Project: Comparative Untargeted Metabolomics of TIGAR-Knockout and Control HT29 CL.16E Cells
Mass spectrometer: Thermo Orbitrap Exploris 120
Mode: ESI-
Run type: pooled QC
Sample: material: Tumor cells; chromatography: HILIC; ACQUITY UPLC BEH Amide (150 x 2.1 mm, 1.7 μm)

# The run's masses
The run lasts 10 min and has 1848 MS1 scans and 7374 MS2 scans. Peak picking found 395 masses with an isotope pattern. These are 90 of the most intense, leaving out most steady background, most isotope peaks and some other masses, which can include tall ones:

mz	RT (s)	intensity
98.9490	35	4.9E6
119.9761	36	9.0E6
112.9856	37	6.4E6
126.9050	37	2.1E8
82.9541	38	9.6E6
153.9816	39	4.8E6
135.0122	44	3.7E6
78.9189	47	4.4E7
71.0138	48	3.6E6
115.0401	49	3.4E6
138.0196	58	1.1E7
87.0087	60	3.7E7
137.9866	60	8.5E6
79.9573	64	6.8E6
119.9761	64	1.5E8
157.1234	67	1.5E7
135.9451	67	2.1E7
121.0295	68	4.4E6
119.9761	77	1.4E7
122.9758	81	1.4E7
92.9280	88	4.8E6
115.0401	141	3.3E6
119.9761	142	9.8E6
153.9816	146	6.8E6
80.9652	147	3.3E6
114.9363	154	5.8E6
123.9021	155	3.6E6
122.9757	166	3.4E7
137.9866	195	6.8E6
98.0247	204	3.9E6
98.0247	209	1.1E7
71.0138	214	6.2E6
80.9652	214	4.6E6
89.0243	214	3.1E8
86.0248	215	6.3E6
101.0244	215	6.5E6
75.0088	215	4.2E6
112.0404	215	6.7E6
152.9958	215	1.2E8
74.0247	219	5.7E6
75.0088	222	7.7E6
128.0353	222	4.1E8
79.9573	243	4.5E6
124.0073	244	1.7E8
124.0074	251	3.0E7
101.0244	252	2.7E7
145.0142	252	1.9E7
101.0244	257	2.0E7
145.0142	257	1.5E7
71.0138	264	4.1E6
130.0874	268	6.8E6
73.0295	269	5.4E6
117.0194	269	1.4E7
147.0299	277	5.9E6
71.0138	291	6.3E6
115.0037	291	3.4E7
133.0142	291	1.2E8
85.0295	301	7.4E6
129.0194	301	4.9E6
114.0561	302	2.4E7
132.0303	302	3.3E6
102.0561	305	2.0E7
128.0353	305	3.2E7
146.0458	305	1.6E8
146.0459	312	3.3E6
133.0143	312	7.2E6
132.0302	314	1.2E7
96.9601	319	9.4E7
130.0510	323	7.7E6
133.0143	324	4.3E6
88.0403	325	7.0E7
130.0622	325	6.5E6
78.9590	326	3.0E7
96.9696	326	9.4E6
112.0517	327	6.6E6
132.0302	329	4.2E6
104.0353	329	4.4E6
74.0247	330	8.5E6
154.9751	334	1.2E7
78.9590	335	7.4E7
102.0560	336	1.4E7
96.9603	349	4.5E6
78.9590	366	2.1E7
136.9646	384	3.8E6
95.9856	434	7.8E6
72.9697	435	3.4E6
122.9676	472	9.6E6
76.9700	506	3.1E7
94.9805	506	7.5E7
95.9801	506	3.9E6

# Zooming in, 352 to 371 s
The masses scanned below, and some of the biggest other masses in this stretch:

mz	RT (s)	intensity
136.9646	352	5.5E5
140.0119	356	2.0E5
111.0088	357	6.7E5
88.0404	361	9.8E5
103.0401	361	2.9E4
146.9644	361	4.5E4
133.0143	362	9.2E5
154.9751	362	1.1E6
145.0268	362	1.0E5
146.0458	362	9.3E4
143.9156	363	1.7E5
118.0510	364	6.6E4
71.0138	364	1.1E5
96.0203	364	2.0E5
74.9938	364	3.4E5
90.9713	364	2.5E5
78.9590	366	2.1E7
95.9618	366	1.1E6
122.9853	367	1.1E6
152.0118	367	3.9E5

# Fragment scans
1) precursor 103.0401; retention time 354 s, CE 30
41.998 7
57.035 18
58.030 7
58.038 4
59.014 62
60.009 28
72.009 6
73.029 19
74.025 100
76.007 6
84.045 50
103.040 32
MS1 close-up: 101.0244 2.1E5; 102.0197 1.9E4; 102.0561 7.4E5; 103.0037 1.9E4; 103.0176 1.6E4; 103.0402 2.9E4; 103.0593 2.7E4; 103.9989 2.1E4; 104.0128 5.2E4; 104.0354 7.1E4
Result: The ion is C4H7O3-. The spectrum may be mixed.

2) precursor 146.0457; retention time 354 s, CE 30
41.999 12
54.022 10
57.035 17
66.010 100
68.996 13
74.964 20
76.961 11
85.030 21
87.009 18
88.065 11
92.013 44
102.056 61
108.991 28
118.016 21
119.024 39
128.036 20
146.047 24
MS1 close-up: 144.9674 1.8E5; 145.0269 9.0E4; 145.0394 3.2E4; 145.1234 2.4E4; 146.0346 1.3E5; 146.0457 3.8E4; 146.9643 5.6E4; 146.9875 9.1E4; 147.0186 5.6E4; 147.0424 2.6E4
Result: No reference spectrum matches. No formula scored well. Losses from the precursor: CO2 to 102.056, 3 H2O to 92.013. Fragments with one fitting formula: 128.036 C5H6NO3-, 102.056 C4H8NO2-, 87.009 C3H3O3-, 85.030 C4H5O2-, 57.035 C3H5O-. The spectrum may be mixed.

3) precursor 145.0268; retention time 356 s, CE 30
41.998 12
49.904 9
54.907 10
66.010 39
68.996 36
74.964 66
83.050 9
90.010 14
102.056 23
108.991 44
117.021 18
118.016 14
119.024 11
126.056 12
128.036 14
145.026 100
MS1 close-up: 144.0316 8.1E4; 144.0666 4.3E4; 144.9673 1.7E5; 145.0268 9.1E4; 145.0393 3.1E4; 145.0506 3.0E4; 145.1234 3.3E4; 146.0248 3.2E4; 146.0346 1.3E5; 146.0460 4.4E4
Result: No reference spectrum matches. No formula scored well. The spectrum may be mixed.

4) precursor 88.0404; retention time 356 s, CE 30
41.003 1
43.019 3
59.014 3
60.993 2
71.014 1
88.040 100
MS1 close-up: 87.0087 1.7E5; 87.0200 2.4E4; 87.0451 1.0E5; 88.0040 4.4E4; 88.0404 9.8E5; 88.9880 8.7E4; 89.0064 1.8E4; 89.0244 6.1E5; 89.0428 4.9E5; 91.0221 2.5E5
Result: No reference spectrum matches. No formula scored well. Losses from the precursor: NH3 to 71.014, CH3NO to 43.019. Fragments with one fitting formula: 71.014 C3H3O2-, 59.014 C2H3O2-, 43.019 C2H3O-, 41.003 C2HO-.

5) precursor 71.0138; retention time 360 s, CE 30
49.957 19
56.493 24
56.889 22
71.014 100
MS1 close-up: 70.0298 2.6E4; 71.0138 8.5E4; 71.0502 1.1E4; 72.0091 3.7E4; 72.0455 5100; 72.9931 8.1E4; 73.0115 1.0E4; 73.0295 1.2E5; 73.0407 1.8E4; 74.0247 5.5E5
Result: The ion is C3H3O2-. Possibly formed in the source.

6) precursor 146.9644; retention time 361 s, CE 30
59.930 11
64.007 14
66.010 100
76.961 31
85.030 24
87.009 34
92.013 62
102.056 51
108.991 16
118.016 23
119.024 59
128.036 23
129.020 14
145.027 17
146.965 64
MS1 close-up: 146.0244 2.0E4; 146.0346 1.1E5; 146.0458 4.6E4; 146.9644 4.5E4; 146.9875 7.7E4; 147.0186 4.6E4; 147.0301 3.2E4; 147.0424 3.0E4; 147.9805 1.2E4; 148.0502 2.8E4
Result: Ion formula probably C3HClF3O-. The selected precursor is its M+2 isotope peak. The spectrum may be mixed.

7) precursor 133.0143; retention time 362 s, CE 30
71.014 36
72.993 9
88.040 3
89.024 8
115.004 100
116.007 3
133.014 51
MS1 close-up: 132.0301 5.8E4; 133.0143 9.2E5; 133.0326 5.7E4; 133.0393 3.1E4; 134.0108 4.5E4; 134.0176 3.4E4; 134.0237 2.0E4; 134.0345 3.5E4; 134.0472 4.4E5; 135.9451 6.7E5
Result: [M-H]-, C4H6O5, O=C(O)CC(O)C(=O)O, Malic acid [level 2]. (Organic acids and derivatives > Hydroxy acids and derivatives).
Assigned peaks:
- 71.014: C3H3O2- (CH2O3 lost)
- 72.993: C2HO3- (C2H4O2 lost)
- 89.024: C3H5O3- (CO2 lost)
- 115.004: C4H3O4- (H2O lost)
- 133.014: C4H5O5- precursor

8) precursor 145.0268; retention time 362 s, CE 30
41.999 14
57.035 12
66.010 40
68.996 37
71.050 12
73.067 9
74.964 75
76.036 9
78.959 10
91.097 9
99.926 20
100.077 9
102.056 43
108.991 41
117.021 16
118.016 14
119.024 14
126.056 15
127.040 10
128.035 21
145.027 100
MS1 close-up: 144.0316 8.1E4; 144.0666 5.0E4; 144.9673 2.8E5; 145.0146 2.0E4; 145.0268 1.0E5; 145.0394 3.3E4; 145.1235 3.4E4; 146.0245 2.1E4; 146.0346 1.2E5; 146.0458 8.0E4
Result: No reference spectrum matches. No formula scored well. Fragments with one fitting formula: 57.035 C3H5O-. The spectrum may be mixed.

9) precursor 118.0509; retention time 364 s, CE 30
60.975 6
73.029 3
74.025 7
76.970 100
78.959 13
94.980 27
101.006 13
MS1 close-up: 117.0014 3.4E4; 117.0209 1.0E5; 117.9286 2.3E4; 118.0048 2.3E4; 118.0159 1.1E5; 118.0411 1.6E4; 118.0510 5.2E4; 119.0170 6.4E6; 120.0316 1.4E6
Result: Ion formula probably C4H8NO3-. Some main peaks are unassigned, so the spectrum may be mixed. The spectrum may be mixed.

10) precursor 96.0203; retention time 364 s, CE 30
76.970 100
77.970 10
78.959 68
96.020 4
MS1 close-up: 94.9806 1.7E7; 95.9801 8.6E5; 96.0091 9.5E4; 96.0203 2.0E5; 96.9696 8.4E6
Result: Reads as inorganic or metal-containing ion. The spectrum may be mixed.

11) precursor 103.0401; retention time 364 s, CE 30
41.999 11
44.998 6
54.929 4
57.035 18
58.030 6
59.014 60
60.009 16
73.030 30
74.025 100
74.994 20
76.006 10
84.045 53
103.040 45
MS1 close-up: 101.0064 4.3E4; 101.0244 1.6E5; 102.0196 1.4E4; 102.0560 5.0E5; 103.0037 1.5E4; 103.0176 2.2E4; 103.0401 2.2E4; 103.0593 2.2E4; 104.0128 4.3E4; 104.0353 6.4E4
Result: The ion is C4H7O3-. The spectrum may be mixed.

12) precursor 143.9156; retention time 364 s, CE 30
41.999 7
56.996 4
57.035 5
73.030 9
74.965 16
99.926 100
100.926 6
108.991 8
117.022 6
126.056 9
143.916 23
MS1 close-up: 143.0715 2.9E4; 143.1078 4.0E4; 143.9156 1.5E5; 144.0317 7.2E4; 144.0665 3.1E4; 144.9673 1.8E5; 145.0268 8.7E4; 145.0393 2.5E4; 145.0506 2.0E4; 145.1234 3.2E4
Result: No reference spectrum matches. No formula scored well. Losses from the precursor: CO2 to 99.926.

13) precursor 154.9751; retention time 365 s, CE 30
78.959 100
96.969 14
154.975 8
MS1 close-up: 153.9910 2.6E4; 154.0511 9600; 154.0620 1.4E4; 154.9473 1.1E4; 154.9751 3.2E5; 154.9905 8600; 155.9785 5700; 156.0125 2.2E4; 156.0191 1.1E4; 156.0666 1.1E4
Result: Ion C2H4O6P-, likely [M-H]- of C2H5O6P; structure open. Likely class: Organic phosphoric acids and derivatives.
Assigned peaks:
- 78.959: O3P- (C2H4O3 lost)
- 96.969: H2O4P- (C2H2O2 lost)
- 154.975: C2H4O6P- precursor
Candidates for C2H5O6P [M-H]-, with the chance of each:
- 0.30 2-Phosphoglycolic Acid, O=C(O)COP(=O)(O)O
- 0.04 dioxetan-3-yl dihydrogen phosphate, O=P(O)(O)OC1COO1
- 0.04 [(1R)-1-hydroxy-2-oxoethyl] dihydrogen phosphate, O=CC(O)OP(=O)(O)O
- 0.62 none of these

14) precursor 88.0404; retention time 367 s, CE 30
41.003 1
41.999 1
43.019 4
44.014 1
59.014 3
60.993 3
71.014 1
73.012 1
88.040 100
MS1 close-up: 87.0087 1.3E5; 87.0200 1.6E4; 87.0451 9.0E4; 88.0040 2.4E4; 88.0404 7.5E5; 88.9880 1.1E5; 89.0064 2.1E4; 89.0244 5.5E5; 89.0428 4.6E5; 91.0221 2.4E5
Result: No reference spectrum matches. No formula scored well. Losses from the precursor: NH3 to 71.014, CH3NO to 43.019, C2H6O to 41.999. Fragments with one fitting formula: 71.014 C3H3O2-, 59.014 C2H3O2-, 43.019 C2H3O-, 41.003 C2HO-.

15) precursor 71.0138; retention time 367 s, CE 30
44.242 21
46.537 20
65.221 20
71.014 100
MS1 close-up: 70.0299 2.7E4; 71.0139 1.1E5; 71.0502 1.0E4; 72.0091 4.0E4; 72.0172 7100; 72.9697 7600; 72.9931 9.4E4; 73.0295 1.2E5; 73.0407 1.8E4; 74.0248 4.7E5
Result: The ion is C3H3O2-. Possibly formed in the source.

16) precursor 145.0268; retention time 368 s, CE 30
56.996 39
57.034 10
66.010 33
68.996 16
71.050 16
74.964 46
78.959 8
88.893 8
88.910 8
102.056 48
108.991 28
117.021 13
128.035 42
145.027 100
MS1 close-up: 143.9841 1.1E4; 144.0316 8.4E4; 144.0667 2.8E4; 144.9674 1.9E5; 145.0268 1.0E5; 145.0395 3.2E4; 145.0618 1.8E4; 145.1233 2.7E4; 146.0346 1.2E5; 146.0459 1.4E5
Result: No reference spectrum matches. No formula scored well. Fragments with one fitting formula: 57.034 C3H5O-. The spectrum may be mixed.

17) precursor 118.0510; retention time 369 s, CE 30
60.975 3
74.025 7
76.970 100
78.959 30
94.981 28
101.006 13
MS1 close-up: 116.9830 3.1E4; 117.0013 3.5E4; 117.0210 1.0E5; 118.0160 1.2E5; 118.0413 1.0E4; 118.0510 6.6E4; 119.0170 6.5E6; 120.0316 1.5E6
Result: Ion formula probably C4H8NO3-. Some main peaks are unassigned, so the spectrum may be mixed. The spectrum may be mixed.

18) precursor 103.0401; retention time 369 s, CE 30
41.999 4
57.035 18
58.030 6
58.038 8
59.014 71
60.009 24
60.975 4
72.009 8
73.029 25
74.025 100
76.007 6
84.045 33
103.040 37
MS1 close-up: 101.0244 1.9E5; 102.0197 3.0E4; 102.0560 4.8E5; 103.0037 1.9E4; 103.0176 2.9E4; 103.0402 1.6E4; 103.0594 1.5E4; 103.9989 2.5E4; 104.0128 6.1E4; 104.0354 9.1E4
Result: The ion is C4H7O3-. The spectrum may be mixed.

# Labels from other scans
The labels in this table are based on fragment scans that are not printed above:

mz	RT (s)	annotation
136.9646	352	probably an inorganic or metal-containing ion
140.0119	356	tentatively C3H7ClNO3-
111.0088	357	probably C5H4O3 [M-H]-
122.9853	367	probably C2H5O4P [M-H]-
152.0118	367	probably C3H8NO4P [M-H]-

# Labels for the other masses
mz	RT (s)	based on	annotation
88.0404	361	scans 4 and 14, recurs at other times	unknown (perhaps background, or a peak's tail)
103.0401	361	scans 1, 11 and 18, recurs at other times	probably C4H7O3- (the spectrum may be mixed) (perhaps background, or a peak's tail)
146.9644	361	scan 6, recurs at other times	perhaps an isotope peak of C3HClF3O- (perhaps background, or a peak's tail)
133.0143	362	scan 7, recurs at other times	putatively Malic acid, C4H6O5 [M-H]- (perhaps background, or a peak's tail)
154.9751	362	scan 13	probably C2H5O6P [M-H]-
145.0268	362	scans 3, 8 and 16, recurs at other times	unknown (perhaps background, or a peak's tail)
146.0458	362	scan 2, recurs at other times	unknown (perhaps background, or a peak's tail)
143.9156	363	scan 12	unknown
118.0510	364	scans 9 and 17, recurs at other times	tentatively C4H8NO3- (the spectrum may be mixed) (perhaps background, or a peak's tail)
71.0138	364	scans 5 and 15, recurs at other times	probably C3H3O2- (perhaps background, or a peak's tail)
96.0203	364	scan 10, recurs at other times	probably an inorganic or metal-containing ion (perhaps background, or a peak's tail)
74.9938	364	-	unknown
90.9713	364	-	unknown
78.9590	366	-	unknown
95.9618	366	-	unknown